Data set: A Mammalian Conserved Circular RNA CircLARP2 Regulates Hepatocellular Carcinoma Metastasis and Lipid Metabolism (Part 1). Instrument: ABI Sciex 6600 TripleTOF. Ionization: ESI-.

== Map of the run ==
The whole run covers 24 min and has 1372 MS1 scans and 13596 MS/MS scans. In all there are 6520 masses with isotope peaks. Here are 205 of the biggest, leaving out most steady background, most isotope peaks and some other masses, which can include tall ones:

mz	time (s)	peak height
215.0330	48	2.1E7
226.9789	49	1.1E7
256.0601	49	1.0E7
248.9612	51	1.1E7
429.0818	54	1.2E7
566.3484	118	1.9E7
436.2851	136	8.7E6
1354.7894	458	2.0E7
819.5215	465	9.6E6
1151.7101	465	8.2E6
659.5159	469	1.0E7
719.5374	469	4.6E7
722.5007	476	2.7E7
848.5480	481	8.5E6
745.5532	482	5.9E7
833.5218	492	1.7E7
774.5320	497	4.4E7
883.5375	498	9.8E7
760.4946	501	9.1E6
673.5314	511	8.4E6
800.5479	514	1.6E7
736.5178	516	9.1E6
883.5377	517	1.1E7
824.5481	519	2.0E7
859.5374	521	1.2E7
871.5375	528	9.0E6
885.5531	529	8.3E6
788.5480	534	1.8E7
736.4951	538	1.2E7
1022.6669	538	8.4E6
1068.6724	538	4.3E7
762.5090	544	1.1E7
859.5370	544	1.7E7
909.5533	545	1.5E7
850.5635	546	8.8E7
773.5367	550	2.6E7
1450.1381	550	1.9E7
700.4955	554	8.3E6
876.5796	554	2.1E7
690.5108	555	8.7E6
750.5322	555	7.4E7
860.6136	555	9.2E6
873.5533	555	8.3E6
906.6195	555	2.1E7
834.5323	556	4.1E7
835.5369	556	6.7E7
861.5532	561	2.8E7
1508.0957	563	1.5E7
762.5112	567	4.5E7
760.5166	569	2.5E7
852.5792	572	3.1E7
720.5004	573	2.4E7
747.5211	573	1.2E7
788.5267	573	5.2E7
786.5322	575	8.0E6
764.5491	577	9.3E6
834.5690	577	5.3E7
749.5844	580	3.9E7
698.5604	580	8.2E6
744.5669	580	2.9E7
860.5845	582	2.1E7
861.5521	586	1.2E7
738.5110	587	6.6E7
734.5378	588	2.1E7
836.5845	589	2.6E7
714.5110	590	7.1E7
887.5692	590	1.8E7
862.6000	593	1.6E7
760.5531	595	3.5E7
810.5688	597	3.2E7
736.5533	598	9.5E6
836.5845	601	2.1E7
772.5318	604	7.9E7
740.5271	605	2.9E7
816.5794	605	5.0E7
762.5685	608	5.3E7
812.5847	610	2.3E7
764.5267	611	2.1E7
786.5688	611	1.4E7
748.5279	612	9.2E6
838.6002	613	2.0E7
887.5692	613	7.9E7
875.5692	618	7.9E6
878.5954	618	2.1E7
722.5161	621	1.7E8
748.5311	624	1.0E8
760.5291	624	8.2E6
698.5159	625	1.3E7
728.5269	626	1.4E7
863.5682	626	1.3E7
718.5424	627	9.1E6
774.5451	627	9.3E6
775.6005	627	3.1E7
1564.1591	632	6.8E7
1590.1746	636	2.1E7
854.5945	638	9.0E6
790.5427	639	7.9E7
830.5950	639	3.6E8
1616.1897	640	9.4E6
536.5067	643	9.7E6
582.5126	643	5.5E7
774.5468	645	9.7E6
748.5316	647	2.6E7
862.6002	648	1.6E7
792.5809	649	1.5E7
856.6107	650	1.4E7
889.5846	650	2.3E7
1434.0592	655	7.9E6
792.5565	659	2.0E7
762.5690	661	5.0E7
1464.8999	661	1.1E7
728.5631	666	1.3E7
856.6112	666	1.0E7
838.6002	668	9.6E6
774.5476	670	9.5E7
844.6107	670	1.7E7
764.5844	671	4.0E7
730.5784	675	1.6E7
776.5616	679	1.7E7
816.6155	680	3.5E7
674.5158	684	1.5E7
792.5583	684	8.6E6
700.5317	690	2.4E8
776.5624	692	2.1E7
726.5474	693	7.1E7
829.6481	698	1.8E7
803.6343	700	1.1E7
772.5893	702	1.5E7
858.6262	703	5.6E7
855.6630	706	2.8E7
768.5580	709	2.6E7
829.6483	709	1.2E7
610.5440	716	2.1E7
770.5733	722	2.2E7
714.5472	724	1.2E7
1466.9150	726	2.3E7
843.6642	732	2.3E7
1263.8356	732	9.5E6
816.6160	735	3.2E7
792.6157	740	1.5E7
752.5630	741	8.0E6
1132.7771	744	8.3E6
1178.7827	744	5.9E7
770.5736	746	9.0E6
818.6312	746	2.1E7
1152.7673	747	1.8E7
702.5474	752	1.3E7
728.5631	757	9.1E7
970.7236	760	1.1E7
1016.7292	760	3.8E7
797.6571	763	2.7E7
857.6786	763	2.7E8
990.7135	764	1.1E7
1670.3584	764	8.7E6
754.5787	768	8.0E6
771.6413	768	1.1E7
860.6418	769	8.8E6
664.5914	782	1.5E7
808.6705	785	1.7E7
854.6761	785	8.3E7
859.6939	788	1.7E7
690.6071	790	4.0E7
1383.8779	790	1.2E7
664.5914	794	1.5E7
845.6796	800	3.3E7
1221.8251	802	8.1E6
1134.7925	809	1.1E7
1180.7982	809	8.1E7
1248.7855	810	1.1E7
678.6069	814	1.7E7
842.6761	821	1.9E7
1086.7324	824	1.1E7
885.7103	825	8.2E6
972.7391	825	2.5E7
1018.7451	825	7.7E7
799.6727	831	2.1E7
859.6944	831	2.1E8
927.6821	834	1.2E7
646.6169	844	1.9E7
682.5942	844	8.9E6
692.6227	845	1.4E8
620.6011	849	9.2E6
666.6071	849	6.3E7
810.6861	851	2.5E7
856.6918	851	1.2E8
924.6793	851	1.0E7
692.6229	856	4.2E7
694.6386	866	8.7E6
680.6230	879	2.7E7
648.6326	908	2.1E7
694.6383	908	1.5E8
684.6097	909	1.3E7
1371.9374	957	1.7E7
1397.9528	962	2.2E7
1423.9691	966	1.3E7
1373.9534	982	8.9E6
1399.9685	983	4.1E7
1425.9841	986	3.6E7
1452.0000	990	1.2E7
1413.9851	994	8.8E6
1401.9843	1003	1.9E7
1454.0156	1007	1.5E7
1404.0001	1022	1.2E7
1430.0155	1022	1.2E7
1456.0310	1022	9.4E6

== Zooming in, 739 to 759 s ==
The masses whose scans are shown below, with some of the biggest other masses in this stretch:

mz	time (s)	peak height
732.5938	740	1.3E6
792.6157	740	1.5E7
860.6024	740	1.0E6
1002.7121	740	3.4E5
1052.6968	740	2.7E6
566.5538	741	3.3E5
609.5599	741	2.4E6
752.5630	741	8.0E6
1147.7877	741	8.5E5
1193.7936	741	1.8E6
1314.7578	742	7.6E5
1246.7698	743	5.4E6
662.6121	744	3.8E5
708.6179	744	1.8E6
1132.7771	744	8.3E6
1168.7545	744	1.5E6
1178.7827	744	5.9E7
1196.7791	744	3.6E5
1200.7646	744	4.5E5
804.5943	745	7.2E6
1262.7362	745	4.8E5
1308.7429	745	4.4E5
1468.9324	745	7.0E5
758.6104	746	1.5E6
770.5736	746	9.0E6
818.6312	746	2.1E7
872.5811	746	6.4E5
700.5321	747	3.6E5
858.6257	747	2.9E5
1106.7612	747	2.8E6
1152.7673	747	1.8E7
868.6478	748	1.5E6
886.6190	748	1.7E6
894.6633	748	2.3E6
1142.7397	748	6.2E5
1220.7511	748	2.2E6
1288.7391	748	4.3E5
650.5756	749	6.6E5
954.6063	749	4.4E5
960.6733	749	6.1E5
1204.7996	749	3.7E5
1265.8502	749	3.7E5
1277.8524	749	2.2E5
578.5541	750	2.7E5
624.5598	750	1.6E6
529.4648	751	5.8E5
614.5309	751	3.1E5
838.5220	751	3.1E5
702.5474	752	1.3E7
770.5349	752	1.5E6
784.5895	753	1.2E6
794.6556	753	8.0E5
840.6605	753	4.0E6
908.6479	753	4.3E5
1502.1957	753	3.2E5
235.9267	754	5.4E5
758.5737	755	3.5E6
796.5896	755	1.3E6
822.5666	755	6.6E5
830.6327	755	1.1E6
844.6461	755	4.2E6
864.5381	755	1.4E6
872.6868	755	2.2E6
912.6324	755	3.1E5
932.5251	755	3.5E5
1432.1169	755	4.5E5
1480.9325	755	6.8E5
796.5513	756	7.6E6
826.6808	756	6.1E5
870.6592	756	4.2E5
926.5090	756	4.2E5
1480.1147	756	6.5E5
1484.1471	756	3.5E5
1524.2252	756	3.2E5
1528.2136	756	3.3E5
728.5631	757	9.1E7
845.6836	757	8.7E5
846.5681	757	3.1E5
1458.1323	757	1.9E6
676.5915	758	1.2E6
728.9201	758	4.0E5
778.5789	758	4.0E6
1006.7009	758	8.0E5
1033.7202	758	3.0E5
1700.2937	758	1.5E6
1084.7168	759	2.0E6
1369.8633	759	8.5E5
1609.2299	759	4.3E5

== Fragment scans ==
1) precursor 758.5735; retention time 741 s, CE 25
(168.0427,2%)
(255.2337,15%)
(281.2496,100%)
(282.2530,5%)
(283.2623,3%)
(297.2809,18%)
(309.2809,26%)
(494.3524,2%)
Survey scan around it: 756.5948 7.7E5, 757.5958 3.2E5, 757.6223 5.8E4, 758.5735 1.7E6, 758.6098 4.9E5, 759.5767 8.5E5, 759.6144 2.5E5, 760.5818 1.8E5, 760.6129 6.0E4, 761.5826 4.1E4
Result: Lipid: PE 18:1_19:0 (C42H82NO8P, [M-H]-). Chain lengths come from the fragments; sn-positions and double-bond positions are open.
Peak assignments:
m/z 309.2809 C20H37O2-
m/z 297.2809 C19H37O2-
m/z 281.2496 C18H33O2-
m/z 255.2337 C16H31O2-

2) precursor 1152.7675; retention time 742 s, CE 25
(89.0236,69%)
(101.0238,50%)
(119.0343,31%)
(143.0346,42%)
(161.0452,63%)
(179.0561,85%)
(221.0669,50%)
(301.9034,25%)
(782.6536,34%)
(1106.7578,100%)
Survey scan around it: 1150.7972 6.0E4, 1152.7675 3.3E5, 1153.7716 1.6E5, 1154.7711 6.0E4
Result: Ion formula C59H110NO20-; adduct and structure open. Class: Sphingolipids. This ion alone may not settle the call.
Peak assignments:
m/z 1106.7578 C58H108NO18- (loss of CH2O2)
m/z 782.6536 C46H88NO8-
m/z 221.0669 C8H13O7-
m/z 179.0561 C6H11O6-
m/z 161.0452 C6H9O5-
m/z 143.0346 C6H7O4-
m/z 101.0238 C4H5O3-

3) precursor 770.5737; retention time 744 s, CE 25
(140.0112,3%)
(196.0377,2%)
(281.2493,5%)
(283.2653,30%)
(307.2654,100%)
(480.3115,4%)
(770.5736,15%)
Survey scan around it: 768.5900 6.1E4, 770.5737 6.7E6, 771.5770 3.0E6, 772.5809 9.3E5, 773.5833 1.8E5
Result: Fragments are those of a phosphatidylethanolamine. Mass fits PE 18:0_20:2, C43H82NO8P, as [M-H]-. Chain lengths come from the fragments; sn-positions and double-bond positions are open.
Peak assignments:
m/z 770.5736 C43H81NO8P- (precursor)
m/z 480.3115 C23H47NO7P-
m/z 307.2654 C20H35O2-
m/z 283.2653 C18H35O2-
m/z 281.2493 C18H33O2-

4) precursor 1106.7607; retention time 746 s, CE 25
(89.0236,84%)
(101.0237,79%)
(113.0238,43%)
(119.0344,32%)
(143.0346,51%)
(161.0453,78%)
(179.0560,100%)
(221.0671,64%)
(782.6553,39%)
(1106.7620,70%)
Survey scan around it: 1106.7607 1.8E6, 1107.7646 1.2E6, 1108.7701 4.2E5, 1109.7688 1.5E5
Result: Elutes with scan 2, and the two masses fit one molecule, C58H109NO18, as [M+HCOO]- there and [M-H]- here. [M-H]- of C58H109NO18; a weak lead is CCCCCCCCCCCCCC=CC(O)C(COC1OC(COC2OC(CO)C(OC3OC(CO)C(O)C(O)C3O)C(O)C2O)C(O)C(O)C1O)NC(=O)CCCCCCCCCCCCCCCCCCCCC or something close to it. Class: Sphingolipids.
Peak assignments:
m/z 1106.7620 C58H108NO18- (precursor)
m/z 782.6553 C46H88NO8-
m/z 221.0671 C8H13O7-
m/z 179.0560 C6H11O6-
m/z 161.0453 C6H9O5-
m/z 143.0346 C6H7O4-

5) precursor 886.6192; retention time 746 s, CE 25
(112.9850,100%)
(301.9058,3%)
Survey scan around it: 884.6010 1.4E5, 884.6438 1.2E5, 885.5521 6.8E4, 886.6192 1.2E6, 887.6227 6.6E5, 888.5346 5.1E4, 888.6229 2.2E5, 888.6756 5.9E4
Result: Ion formula C46H90NNaO11P-; adduct and structure open. This ion alone may not settle the call.

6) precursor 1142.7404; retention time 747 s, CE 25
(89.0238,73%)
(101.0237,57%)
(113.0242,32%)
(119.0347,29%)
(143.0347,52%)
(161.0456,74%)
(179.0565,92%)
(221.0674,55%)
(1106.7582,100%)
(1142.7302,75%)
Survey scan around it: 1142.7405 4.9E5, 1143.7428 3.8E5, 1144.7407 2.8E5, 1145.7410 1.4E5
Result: Appears at about the same time as scan 4, and together they fit one molecule, C58H109NO18, as [M-H]- there and [M+Cl]- here. So this ion is probably C58H109ClNO18-.
Possible structures for C58H109NO18 [M+Cl]- (probability):
CCCCCCCCCCCCCC=CC(O)C(COC1OC(CO)C(OC2OC(CO)C(OC3OC(CO)C(O)C(O)C3O)C(O)C2O)C(O)C1O)NC(=O)CCCCCCCCCCCCCCCCCCCCC 0.06
CCCCCCCCCCCCCC=CC(O)C(COC1OC(COC2OC(CO)C(OC3OC(CO)C(O)C(O)C3O)C(O)C2O)C(O)C(O)C1O)NC(=O)CCCCCCCCCCCCCCCCCCCCC 0.05
something else 0.89
Peak assignments:
m/z 1142.7302 C58H109ClNO18- (precursor)
m/z 1106.7582 C58H108NO18- (loss of HCl)
m/z 221.0674 C8H13O7-
m/z 179.0565 C6H11O6-
m/z 161.0456 C6H9O5-
m/z 143.0347 C6H7O4-
m/z 119.0347 C4H7O4-
m/z 113.0242 C5H5O3-
m/z 89.0238 C3H5O3-

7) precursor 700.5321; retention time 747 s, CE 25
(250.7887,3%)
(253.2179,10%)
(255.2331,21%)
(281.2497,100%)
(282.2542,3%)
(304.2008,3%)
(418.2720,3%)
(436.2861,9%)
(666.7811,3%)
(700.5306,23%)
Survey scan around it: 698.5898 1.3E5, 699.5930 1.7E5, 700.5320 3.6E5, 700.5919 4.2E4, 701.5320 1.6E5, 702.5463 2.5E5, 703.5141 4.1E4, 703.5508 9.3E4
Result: Ion C39H75NO7P-, likely [M-H]- of C39H76NO7P; structure open. Class: Glycerophospholipids.
Peak assignments:
m/z 700.5306 C39H75NO7P- (precursor)
m/z 436.2861 C21H43NO6P-
m/z 281.2497 C18H33O2-
m/z 255.2331 C16H31O2-
m/z 253.2179 C16H29O2-

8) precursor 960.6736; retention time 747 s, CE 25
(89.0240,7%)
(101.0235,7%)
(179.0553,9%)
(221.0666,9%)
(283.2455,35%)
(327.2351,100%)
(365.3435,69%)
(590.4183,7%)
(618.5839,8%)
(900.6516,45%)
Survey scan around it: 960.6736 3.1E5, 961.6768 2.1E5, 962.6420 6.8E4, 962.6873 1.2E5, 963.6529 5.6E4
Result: Level 3: PC 22:6_24:1 | C54H94NO8P | [M+HCOO]-. Chain lengths come from the fragments; sn-positions and double-bond positions are open.
Peak assignments:
m/z 900.6516 C53H91NO8P- (loss of C2H4O2)
m/z 618.5839 C40H76NO3-
m/z 365.3435 C24H45O2-
m/z 221.0666 C8H13O7-
m/z 89.0240 C3H5O3-

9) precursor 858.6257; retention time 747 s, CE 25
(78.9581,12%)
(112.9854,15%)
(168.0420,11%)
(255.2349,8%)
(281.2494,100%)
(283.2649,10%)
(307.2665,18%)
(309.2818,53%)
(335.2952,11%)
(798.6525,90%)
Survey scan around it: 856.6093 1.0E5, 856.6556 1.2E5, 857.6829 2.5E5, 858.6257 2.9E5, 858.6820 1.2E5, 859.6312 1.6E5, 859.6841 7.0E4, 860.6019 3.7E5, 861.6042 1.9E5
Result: Ion formula C47H89NO10P-; adduct and structure open. Class: Glycerophospholipids.
Peak assignments:
m/z 309.2818 C20H37O2-
m/z 283.2649 C18H35O2-
m/z 281.2494 C18H33O2-

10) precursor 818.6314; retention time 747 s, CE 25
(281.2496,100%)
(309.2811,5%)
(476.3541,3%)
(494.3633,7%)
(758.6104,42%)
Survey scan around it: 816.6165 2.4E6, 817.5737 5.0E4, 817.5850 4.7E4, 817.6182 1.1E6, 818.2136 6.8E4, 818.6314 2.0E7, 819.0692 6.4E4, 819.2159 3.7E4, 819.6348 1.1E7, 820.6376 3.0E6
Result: Tentatively the lipid PC O-36:1 (C44H88NO7P, [M+HCOO]-).
Peak assignments:
m/z 758.6104 C43H85NO7P- (loss of C2H4O2)
m/z 494.3633 C25H53NO6P-
m/z 309.2811 C20H37O2-
m/z 281.2496 C18H33O2-

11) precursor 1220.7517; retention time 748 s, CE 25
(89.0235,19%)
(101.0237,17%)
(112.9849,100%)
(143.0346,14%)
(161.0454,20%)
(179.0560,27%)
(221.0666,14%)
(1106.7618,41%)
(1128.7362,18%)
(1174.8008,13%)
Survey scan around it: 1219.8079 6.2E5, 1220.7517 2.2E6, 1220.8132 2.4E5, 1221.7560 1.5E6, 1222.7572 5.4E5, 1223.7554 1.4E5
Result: Appears at about the same time as scan 4, and together they fit one molecule, C58H109NO18, as [M-H]- there and [M+CF3COO]- here. So this ion is probably C60H109F3NO20-.

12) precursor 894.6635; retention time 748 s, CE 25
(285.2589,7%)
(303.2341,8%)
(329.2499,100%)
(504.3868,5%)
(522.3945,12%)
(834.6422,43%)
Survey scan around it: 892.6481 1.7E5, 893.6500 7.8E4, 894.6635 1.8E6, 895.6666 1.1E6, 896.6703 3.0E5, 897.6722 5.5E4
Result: Tentatively the lipid PC O-42:5 (C50H92NO7P, [M+HCOO]-).
Peak assignments:
m/z 834.6422 C49H89NO7P- (loss of C2H4O2)
m/z 522.3945 C27H57NO6P-
m/z 329.2499 C22H33O2-
m/z 303.2341 C20H31O2-
m/z 285.2589 C21H33-

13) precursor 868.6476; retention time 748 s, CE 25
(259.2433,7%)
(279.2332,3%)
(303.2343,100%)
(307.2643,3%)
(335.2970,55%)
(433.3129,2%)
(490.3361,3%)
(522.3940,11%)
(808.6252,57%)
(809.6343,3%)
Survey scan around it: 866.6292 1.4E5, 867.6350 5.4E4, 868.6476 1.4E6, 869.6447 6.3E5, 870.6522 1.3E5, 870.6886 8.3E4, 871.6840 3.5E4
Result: Ion C49H91NO9P-, likely [M+HCOO]- of C48H90NO7P; structure open. Class: Glycerophospholipids.
Peak assignments:
m/z 808.6252 C47H87NO7P- (loss of C2H4O2)
m/z 522.3940 C27H57NO6P-
m/z 335.2970 C22H39O2-
m/z 303.2343 C20H31O2-
m/z 259.2433 C19H31-

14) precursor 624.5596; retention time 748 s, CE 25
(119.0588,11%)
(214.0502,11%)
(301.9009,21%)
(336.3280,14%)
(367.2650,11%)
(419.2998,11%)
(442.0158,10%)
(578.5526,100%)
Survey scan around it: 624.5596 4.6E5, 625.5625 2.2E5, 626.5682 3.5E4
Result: Ion formula C38H74NO5-; adduct and structure open. Class: Sphingolipids.
Peak assignments:
m/z 578.5526 C37H72NO3- (loss of CH2O2)
m/z 336.3280 C22H42NO-

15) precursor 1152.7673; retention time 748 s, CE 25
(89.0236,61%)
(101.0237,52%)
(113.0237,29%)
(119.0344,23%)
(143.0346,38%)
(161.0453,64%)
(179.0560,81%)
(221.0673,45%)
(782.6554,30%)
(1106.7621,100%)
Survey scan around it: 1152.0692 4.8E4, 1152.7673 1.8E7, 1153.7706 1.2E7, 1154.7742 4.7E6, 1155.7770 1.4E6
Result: Appears at about the same time as scan 4, and together they fit one molecule, C58H109NO18, as [M-H]- there and [M+HCOO]- here. That would make the ion C59H110NO20-.
Peak assignments:
m/z 1106.7621 C58H108NO18- (loss of CH2O2)
m/z 782.6554 C46H88NO8-
m/z 221.0673 C8H13O7-
m/z 179.0560 C6H11O6-
m/z 161.0453 C6H9O5-
m/z 143.0346 C6H7O4-
m/z 119.0344 C4H7O4-

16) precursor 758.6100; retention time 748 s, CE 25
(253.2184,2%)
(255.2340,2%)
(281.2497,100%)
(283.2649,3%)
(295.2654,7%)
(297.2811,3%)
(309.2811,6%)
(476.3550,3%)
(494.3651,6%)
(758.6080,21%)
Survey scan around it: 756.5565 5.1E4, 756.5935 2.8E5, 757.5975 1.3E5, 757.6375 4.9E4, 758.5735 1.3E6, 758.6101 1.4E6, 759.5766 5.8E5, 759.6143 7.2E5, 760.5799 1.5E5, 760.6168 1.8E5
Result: Elutes with scan 10, which has this ion among its fragments, so it may be a piece broken off in the ion source. From this scan alone: Ion formula C43H85NO7P-; adduct and structure open. Class: Glycerophospholipids.
Peak assignments:
m/z 758.6080 C43H85NO7P- (precursor)
m/z 309.2811 C20H37O2-
m/z 295.2654 C19H35O2-
m/z 281.2497 C18H33O2-

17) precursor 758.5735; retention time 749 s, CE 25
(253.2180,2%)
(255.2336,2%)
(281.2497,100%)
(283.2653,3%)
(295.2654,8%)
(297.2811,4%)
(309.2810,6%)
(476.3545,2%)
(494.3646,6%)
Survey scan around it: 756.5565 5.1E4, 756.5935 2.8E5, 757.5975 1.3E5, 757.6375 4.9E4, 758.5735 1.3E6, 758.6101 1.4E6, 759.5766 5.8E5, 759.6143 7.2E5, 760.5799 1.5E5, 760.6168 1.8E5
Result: Ion C42H81NO8P-, likely [M-H]- of C42H82NO8P; structure open. Class: Glycerophospholipids.
Peak assignments:
m/z 494.3646 C25H53NO6P-
m/z 309.2810 C20H37O2-
m/z 295.2654 C19H35O2-
m/z 281.2497 C18H33O2-

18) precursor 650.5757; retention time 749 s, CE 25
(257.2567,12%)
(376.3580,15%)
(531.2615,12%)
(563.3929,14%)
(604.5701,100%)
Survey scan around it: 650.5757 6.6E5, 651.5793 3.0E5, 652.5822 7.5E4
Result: Ion formula C40H76NO5-; adduct and structure open.
Peak assignments:
m/z 604.5701 C39H74NO3- (loss of CH2O2)

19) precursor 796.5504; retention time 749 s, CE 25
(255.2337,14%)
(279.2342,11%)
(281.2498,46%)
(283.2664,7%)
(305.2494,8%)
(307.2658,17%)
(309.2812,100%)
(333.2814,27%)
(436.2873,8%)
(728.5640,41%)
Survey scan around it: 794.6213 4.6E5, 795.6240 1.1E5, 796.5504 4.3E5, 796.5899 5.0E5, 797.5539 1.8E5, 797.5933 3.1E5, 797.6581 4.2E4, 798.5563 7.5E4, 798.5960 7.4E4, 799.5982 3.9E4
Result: Ion formula C42H80NNaO9P-; adduct and structure open. Class: Glycerophospholipids. This ion alone may not settle the call.
Peak assignments:
m/z 728.5640 C41H79NO7P- (loss of CHNaO2)
m/z 436.2873 C28H38NO3-
m/z 333.2814 C22H37O2-
m/z 309.2812 C20H37O2-
m/z 307.2658 C20H35O2-
m/z 305.2494 C20H33O2-
m/z 281.2498 C18H33O2-
m/z 279.2342 C18H31O2-
m/z 255.2337 C16H31O2-

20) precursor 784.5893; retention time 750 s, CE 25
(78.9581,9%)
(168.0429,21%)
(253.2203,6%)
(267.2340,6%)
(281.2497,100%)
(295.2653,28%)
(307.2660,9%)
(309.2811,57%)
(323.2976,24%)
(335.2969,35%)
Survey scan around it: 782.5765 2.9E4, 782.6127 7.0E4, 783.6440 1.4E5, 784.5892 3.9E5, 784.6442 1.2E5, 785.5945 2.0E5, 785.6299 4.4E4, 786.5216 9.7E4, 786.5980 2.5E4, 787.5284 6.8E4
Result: Lipid: PE 39:2 (C44H84NO8P, [M-H]-). Only the total of carbons and double bonds is known.
Peak assignments:
m/z 335.2969 C22H39O2-
m/z 323.2976 C21H39O2-
m/z 309.2811 C20H37O2-
m/z 307.2660 C20H35O2-
m/z 295.2653 C19H35O2-
m/z 281.2497 C18H33O2-
m/z 267.2340 C17H31O2-
m/z 168.0429 C4H11NO4P-

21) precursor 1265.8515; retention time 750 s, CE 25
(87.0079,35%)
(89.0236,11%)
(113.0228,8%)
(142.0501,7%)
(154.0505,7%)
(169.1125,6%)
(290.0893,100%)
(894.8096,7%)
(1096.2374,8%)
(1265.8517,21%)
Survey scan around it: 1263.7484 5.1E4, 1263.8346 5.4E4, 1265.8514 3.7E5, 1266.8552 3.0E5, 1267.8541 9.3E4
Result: Ion C65H121N2O21-, likely [M-H]- of C65H122N2O21; structure open.
Possible structures for C65H122N2O21 [M-H]- (probability):
GM3 d18:0/24:0, CCCCCCCCCCCCCCCCCCCCCCCC(=O)NC(COC1OC(CO)C(OC2OC(CO)C(O)C(OC3(C(=O)O)CC(O)C(NC(C)=O)C(C(O)C(O)CO)O3)C2O)C(O)C1O)C(O)CCCCCCCCCCCCCCC 0.16
GM3 d20:0/22:0, CCCCCCCCCCCCCCCCCCCCCC(=O)NC(COC1OC(CO)C(OC2OC(CO)C(O)C(OC3(C(=O)O)CC(O)C(NC(C)=O)C(C(O)C(O)CO)O3)C2O)C(O)C1O)C(O)CCCCCCCCCCCCCCCCC 0.11
CCCCCCCCCCCCCCCCCCCCCCCCCCCC(=O)NC(COC1OC(CO)C(OC2OC(CO)C(O)C(OC3(C(=O)O)CC(O)C(NC(C)=O)C(C(O)C(O)CO)O3)C2O)C(O)C1O)C(O)CCCCCCCCCCC 0.04
CCCCCCCCCCCCCCCCCCCCCCCCCC(O)C(COC1OC(CO)C(OC2OC(CO)C(O)C(OC3(C(=O)O)CC(O)C(NC(C)=O)C(C(O)C(O)CO)O3)C2O)C(O)C1O)NC(=O)CCCCCCCCCCCCC 0.04
CCCCCCCCCCCCCCCCCCCCC(O)C(COC1OC(CO)C(OC2OC(CO)C(O)C(OC3(C(=O)O)CC(O)C(NC(C)=O)C(C(O)C(O)CO)O3)C2O)C(O)C1O)NC(=O)CCCCCCCCCCCCCCCCCC 0.03
something else 0.62
Peak assignments:
m/z 1265.8517 C65H121N2O21- (precursor)
m/z 894.8096 C62H104NO2-
m/z 290.0893 C11H16NO8-
m/z 154.0505 C7H8NO3-

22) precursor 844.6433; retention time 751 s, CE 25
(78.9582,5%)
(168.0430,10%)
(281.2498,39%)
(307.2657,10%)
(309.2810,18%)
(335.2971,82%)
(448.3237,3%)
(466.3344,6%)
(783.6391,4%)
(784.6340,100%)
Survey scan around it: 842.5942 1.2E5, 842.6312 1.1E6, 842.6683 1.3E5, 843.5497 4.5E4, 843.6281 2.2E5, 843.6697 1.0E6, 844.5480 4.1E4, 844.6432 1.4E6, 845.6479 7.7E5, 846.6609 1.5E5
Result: Ion formula C47H91NO9P-; adduct and structure open. Class: Glycerophospholipids.
Peak assignments:
m/z 335.2971 C22H39O2-
m/z 309.2810 C20H37O2-
m/z 307.2657 C20H35O2-
m/z 281.2498 C18H33O2-
m/z 168.0430 C4H11NO4P-

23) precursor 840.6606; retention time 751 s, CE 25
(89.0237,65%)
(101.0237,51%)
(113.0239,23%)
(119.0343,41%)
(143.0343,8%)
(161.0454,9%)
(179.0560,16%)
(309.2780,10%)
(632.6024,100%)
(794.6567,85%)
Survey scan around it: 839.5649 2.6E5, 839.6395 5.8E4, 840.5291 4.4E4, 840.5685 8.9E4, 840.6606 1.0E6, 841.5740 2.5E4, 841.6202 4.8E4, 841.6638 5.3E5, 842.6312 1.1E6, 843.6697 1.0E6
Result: Ion formula C48H90NO10-; adduct and structure open.

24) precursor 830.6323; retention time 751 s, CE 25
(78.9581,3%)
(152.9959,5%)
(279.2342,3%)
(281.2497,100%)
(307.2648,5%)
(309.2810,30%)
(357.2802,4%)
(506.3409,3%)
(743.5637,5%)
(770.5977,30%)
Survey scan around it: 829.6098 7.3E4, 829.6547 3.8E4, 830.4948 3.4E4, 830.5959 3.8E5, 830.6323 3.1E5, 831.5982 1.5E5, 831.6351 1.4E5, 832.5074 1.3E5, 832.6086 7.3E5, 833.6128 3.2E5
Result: Comes out with scan 23, and together they fit one molecule, C47H89NO8, as [M+HCOO]- there and [M+Cl]- here. Without that clue: Ion formula C46H89NO9P-; adduct and structure open. Class: Glycerophospholipids. This ion alone may not settle the call.
Peak assignments:
m/z 743.5637 C42H80O8P- (loss of C4H9NO)
m/z 357.2802 C24H37O2-
m/z 309.2810 C20H37O2-
m/z 307.2648 C20H35O2-
m/z 281.2497 C18H33O2-
m/z 152.9959 C3H6O5P-

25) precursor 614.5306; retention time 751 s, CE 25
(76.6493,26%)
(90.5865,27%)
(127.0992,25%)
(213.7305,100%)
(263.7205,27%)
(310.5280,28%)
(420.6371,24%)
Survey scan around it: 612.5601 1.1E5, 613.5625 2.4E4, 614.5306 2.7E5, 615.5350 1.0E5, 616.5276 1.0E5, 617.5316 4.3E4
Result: Comes out with scan 14, and together they fit one molecule, C37H73NO3, as [M+HCOO]- there and [M+Cl]- here. So this ion is probably C37H73ClNO3-.

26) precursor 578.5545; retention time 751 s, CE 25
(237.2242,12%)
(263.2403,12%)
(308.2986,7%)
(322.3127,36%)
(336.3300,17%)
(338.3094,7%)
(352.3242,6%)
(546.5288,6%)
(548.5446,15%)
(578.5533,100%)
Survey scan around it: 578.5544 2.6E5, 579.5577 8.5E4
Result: Appears at about the same time as scan 14, and together they fit one molecule, C37H73NO3, as [M+HCOO]- there and [M-H]- here. So this ion is probably C37H72NO3-.

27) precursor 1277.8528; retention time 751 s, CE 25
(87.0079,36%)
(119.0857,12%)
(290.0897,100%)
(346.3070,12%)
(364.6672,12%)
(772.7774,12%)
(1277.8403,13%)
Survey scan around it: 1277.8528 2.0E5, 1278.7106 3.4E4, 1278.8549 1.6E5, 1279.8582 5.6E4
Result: Ion C66H121N2O21-, likely [M-H]- of C66H122N2O21; structure open.
Peak assignments:
m/z 1277.8403 C66H121N2O21- (precursor)
m/z 290.0897 C11H16NO8-

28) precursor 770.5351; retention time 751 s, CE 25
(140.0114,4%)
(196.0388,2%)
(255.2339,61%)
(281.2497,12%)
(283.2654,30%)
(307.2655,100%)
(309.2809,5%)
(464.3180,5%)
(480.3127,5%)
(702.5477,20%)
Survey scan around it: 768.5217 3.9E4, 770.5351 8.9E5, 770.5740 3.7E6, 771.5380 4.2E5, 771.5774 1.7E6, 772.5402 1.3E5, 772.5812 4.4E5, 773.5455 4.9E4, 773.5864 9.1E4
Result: Likely the lipid PE O-34:1 (C39H78NO7P, [M-H+HCOONa]-). This ion alone may not settle the call. The spectrum may be mixed.
Peak assignments:
m/z 702.5477 C39H77NO7P- (loss of CHNaO2)
m/z 309.2809 C20H37O2-
m/z 307.2655 C20H35O2-
m/z 283.2654 C18H35O2-
m/z 281.2497 C18H33O2-
m/z 255.2339 C16H31O2-

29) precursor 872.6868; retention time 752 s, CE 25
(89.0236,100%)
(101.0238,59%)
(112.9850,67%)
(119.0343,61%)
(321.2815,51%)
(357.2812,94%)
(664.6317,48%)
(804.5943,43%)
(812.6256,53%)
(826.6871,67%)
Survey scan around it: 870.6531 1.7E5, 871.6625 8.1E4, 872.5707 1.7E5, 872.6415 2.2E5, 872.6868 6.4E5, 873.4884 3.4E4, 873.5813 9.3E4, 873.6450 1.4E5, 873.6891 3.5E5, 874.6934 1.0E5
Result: Ion formula probably C49H94NO11-.

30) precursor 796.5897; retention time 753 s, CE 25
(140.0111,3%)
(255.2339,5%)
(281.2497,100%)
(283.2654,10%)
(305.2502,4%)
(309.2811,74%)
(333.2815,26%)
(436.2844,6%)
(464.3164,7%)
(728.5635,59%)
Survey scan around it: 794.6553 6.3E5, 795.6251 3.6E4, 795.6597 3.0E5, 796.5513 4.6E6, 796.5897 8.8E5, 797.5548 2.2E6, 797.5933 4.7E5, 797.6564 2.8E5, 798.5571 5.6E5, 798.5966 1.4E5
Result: Ion C45H83NO8P-, likely [M-H]- of C45H84NO8P; structure open. Class: Glycerophospholipids.
Peak assignments:
m/z 728.5635 C41H79NO7P- (loss of C4H4O)
m/z 464.3164 C23H47NO6P-
m/z 436.2844 C21H43NO6P-
m/z 333.2815 C22H37O2-
m/z 309.2811 C20H37O2-
m/z 283.2654 C18H35O2-
m/z 281.2497 C18H33O2-
m/z 255.2339 C16H31O2-

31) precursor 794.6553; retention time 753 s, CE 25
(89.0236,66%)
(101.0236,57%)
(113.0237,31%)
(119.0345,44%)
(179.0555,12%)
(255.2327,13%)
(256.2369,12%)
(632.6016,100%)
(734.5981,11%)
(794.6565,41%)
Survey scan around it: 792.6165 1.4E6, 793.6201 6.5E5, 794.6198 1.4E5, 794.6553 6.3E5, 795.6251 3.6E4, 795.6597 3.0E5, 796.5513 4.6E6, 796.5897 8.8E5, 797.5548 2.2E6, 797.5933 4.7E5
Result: Comes out with scan 23, and together they fit one molecule, C47H89NO8, as [M+HCOO]- there and [M-H]- here. [M-H]- of HexCer 41:2;O2, C47H89NO8.

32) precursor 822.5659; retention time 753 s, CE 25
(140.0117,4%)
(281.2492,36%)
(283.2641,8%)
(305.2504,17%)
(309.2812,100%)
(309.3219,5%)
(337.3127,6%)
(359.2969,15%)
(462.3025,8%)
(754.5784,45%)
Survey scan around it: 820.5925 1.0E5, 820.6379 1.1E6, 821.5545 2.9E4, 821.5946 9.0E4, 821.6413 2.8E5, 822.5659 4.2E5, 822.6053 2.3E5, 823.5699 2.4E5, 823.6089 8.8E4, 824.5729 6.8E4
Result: Tentatively the lipid PE O-38:3 (C43H82NO7P, [M-H+HCOONa]-). This ion alone may not settle the call.
Peak assignments:
m/z 754.5784 C43H81NO7P- (loss of CHNaO2)
m/z 359.2969 C24H39O2-
m/z 337.3127 C22H41O2-
m/z 309.2812 C20H37O2-
m/z 305.2504 C20H33O2-
m/z 281.2492 C18H33O2-

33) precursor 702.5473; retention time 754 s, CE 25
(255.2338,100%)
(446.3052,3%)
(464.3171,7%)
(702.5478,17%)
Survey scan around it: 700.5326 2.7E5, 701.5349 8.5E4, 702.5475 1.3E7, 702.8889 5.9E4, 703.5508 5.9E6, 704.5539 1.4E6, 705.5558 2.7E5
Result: Appears at about the same time as scan 28, and together they fit one molecule, C39H78NO7P, as [M-H+HCOONa]- there and [M-H]- here. The ion is then C39H77NO7P-.
Peak assignments:
m/z 702.5478 C39H77NO7P- (precursor)
m/z 464.3171 C23H47NO6P-
m/z 255.2338 C16H31O2-

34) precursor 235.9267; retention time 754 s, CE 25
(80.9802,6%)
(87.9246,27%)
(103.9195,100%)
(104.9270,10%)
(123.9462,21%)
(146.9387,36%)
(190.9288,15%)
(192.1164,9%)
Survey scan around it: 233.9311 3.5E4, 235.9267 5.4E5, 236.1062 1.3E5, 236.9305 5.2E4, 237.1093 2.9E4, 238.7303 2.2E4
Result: Reads as inorganic or metal-containing ion.

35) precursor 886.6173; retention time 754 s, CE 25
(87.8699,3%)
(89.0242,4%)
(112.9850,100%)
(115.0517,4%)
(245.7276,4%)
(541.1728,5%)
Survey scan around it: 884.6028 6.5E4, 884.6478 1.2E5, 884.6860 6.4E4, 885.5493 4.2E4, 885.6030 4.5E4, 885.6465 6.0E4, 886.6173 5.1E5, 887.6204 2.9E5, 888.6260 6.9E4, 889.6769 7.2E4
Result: Elutes with scan 10, and together they fit one molecule, C44H88NO7P, as [M+HCOO]- there and [M+HCOO+HCOONa]- here. The ion is then C46H90NNaO11P-.

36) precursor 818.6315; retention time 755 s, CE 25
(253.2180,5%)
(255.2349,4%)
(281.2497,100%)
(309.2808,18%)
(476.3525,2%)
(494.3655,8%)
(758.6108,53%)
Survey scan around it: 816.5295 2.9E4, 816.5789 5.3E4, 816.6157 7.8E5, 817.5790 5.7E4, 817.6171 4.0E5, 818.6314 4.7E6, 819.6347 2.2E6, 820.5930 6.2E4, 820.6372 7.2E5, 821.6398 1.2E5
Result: Tentatively the lipid PC O-36:1 (C44H88NO7P, [M+HCOO]-).
Peak assignments:
m/z 758.6108 C43H85NO7P- (loss of C2H4O2)
m/z 309.2808 C20H37O2-
m/z 281.2497 C18H33O2-
m/z 253.2180 C16H29O2-

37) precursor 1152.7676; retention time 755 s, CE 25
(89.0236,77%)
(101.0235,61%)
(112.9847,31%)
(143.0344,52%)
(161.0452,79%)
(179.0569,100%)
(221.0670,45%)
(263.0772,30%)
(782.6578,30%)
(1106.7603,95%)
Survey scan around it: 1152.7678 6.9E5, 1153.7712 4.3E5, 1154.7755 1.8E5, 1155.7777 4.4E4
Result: Appears at about the same time as scan 4, and the two masses fit one molecule, C58H109NO18, as [M-H]- there and [M+HCOO]- here. The ion is then C59H110NO20-.

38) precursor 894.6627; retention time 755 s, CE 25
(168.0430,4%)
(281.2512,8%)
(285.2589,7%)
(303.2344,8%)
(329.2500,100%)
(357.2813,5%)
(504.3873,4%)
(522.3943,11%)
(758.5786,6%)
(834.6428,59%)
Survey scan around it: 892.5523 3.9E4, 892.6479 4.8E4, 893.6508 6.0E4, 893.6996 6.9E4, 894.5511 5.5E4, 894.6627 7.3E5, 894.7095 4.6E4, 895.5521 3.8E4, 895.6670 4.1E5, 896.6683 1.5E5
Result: Tentatively the lipid PC O-42:5 (C50H92NO7P, [M+HCOO]-).
Peak assignments:
m/z 834.6428 C49H89NO7P- (loss of C2H4O2)
m/z 522.3943 C27H57NO6P-
m/z 357.2813 C24H37O2-
m/z 329.2500 C22H33O2-
m/z 303.2344 C20H31O2-
m/z 285.2589 C21H33-
m/z 168.0430 C4H11NO4P-

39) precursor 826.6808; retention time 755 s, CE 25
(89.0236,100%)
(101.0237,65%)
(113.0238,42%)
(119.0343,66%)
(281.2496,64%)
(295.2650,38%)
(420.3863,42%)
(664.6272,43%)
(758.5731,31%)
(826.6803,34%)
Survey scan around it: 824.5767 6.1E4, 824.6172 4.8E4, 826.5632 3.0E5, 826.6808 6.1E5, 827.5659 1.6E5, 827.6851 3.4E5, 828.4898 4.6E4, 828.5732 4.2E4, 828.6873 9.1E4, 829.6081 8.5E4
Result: Ion formula C48H92NO9-; adduct and structure open.

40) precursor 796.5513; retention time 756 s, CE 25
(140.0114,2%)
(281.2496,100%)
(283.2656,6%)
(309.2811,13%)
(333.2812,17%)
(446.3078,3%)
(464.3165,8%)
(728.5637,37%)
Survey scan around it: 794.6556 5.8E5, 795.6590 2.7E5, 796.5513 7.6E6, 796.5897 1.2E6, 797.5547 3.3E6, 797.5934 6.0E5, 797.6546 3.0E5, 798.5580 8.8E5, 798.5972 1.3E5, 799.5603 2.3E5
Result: Likely the lipid PE O-36:2 (C41H80NO7P, [M-H+HCOONa]-). This ion alone may not settle the call.
Peak assignments:
m/z 728.5637 C41H79NO7P- (loss of CHNaO2)
m/z 464.3165 C23H47NO6P-
m/z 333.2812 C22H37O2-
m/z 309.2811 C20H37O2-
m/z 283.2656 C18H35O2-
m/z 281.2496 C18H33O2-

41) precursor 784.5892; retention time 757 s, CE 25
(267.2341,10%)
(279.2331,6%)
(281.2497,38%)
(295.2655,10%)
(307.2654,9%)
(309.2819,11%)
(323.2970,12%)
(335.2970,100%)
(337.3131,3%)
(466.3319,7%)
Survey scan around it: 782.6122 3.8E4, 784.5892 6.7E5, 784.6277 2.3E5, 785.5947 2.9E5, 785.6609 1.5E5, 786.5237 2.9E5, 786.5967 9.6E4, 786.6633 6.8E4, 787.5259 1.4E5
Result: [M-H]- of PE 39:2, C44H84NO8P (rule-based lipid annotation). Sum composition; the individual chains are not resolved.
Peak assignments:
m/z 466.3319 C23H49NO6P-
m/z 335.2970 C22H39O2-
m/z 323.2970 C21H39O2-
m/z 309.2819 C20H37O2-
m/z 307.2654 C20H35O2-
m/z 295.2655 C19H35O2-
m/z 281.2497 C18H33O2-
m/z 279.2331 C18H31O2-
m/z 267.2341 C17H31O2-

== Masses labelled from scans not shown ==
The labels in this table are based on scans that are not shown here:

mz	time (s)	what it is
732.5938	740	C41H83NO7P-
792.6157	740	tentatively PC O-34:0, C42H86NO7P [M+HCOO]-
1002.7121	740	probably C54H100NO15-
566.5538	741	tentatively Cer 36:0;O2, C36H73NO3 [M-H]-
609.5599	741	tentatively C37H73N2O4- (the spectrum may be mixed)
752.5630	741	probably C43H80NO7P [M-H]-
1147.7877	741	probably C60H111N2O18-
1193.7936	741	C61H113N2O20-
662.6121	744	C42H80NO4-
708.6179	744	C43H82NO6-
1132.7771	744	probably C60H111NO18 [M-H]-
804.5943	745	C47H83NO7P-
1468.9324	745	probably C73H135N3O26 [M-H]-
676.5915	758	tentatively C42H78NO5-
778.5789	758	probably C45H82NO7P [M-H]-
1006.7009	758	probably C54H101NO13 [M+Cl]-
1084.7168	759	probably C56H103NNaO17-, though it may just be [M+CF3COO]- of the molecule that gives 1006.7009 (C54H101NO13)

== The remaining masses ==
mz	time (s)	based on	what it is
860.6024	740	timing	probably [M+HCOO+HCOONa]- of the molecule that gives 792.6157 (tentatively PC O-34:0)
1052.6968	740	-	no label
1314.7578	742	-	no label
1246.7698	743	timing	probably [M+CF3COO]- of the molecule that gives 1132.7771 (C60H111NO18)
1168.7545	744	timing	probably [M+Cl]- of the molecule that gives 1132.7771 (C60H111NO18)
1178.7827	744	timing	probably [M+HCOO]- of the molecule that gives 1132.7771 (C60H111NO18)
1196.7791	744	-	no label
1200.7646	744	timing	probably [M-H+HCOONa]- of the molecule that gives 1132.7771 (C60H111NO18)
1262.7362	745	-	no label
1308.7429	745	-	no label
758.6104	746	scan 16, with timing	C43H85NO7P-, probably an in-source fragment of the molecule that gives 818.6312 (tentatively PC O-36:1)
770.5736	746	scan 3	PE 18:0_20:2, C43H82NO8P [M-H]-
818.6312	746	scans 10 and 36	tentatively PC O-36:1, C44H88NO7P [M+HCOO]-
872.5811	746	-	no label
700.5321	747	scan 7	probably C39H76NO7P [M-H]-
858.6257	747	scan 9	C47H89NO10P-
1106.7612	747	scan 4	tentatively CCCCCCCCCCCCCC=CC(O)C(COC1OC(COC2OC(CO)C(OC3OC(CO)C(O)C(O)C3O)C(O)C2O)C(O)C(O)C1O)NC(=O)CCCCCCCCCCCCCCCCCCCCC or an isomer, C58H109NO18 [M-H]-
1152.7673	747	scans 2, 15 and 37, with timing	probably [M+HCOO]- of the molecule that gives 1106.7612 (C58H109NO18)
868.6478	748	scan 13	probably C48H90NO7P [M+HCOO]-
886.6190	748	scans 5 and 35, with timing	probably [M+HCOO+HCOONa]- of the molecule that gives 818.6312 (tentatively PC O-36:1)
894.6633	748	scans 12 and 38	tentatively PC O-42:5, C50H92NO7P [M+HCOO]-
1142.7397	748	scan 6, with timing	probably [M+Cl]- of the molecule that gives 1106.7612 (C58H109NO18)
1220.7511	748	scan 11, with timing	probably [M+CF3COO]- of the molecule that gives 1106.7612 (C58H109NO18)
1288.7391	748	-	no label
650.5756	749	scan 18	C40H76NO5-
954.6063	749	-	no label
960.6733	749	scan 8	PC 22:6_24:1, C54H94NO8P [M+HCOO]-
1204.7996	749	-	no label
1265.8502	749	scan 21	probably C65H122N2O21 [M-H]-
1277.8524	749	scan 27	probably C66H122N2O21 [M-H]-
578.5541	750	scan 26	probably C37H73NO3 [M-H]-
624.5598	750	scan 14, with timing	probably [M+HCOO]- of the molecule that gives 578.5541 (C37H73NO3)
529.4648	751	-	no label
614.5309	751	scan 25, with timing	probably [M+Cl]- of the molecule that gives 578.5541 (C37H73NO3)
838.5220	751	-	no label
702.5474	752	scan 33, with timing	probably [M-H]- of the molecule that gives 770.5349 (likely PE O-34:1)
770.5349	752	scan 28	likely PE O-34:1, C39H78NO7P [M-H+HCOONa]- (the spectrum may be mixed)
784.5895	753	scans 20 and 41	PE 39:2, C44H84NO8P [M-H]-
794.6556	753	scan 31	likely HexCer 41:2;O2, C47H89NO8 [M-H]-
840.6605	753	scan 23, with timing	probably [M+HCOO]- of the molecule that gives 794.6556 (likely HexCer 41:2;O2)
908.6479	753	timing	probably [M+CF3COO]- of the molecule that gives 794.6556 (likely HexCer 41:2;O2)
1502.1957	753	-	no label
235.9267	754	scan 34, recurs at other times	probably an inorganic or metal-containing ion (perhaps background, or a peak's tail)
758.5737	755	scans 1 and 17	PE 18:1_19:0, C42H82NO8P [M-H]-
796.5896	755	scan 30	probably C45H84NO8P [M-H]-
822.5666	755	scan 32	tentatively PE O-38:3, C43H82NO7P [M-H+HCOONa]-
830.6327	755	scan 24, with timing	probably C46H89NO9P-, though it may just be [M+Cl]- of the molecule that gives 794.6556 (likely HexCer 41:2;O2)
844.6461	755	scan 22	C47H91NO9P-
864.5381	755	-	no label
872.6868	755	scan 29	tentatively C49H94NO11-
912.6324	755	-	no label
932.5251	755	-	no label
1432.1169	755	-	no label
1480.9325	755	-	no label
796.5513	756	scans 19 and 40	likely PE O-36:2, C41H80NO7P [M-H+HCOONa]-
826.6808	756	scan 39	probably C48H92NO9-
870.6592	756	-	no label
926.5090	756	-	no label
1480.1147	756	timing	probably [2M+Na-2H]- of the molecule that gives 796.5513 (likely PE O-36:2)
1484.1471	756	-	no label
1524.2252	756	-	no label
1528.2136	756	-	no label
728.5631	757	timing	probably [M-H]- of the molecule that gives 796.5513 (likely PE O-36:2)
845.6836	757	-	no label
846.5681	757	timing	probably [M-H+HCOONa]- of the molecule that gives 778.5789 (C45H82NO7P)
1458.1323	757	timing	probably [2M-H]- of the molecule that gives 796.5513 (likely PE O-36:2)
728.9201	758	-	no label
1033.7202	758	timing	probably [M+NO3]- of the molecule that gives 1006.7009 (C54H101NO13)
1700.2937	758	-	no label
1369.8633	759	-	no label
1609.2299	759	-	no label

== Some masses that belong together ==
- At 740 s, 2 masses probably come from one molecule, tentatively PC O-34:0 (C42H86NO7P): 792.6157 [M+HCOO]- and 860.6024 [M+HCOO+HCOONa]-.
- At 744 s, 5 masses probably come from one molecule, C60H111NO18: 1132.7771 [M-H]-, 1178.7827 [M+HCOO]-, 1168.7545 [M+Cl]-, 1200.7646 [M-H+HCOONa]- and 1246.7698 [M+CF3COO]-.
- At 746 s, 3 masses probably come from one molecule, tentatively PC O-36:1 (C44H88NO7P): 818.6312 [M+HCOO]-, 886.6190 [M+HCOO+HCOONa]- and 758.6104 fragment.
- At 747 s, 4 masses probably come from one molecule, tentatively CCCCCCCCCCCCCC=CC(O)C(COC1OC(COC2OC(CO)C(OC3OC(CO)C(O)C(O)C3O)C(O)C2O)C(O)C(O)C1O)NC(=O)CCCCCCCCCCCCCCCCCCCCC or an isomer (C58H109NO18): 1106.7612 [M-H]-, 1152.7673 [M+HCOO]-, 1142.7397 [M+Cl]- and 1220.7511 [M+CF3COO]-.
- At 750 s, 3 masses probably come from one molecule, C37H73NO3: 578.5541 [M-H]-, 624.5598 [M+HCOO]- and 614.5309 [M+Cl]-.
- At 752 s, 2 masses probably come from one molecule, likely PE O-34:1 (C39H78NO7P): 770.5349 [M-H+HCOONa]- and 702.5474 [M-H]-.
- At 753 s, 3 masses probably come from one molecule, likely HexCer 41:2;O2 (C47H89NO8): 794.6556 [M-H]-, 840.6605 [M+HCOO]- and 908.6479 [M+CF3COO]-.
- At 756 s, 4 masses probably come from one molecule, likely PE O-36:2 (C41H80NO7P): 796.5513 [M-H+HCOONa]-, 728.5631 [M-H]-, 1458.1323 [2M-H]- and 1480.1147 [2M+Na-2H]-.
- At 758 s, 2 masses probably come from one molecule, C45H82NO7P: 778.5789 [M-H]- and 846.5681 [M-H+HCOONa]-.
- At 758 s, 2 masses probably come from one molecule, C54H101NO13: 1006.7009 [M+Cl]- and 1033.7202 [M+NO3]-.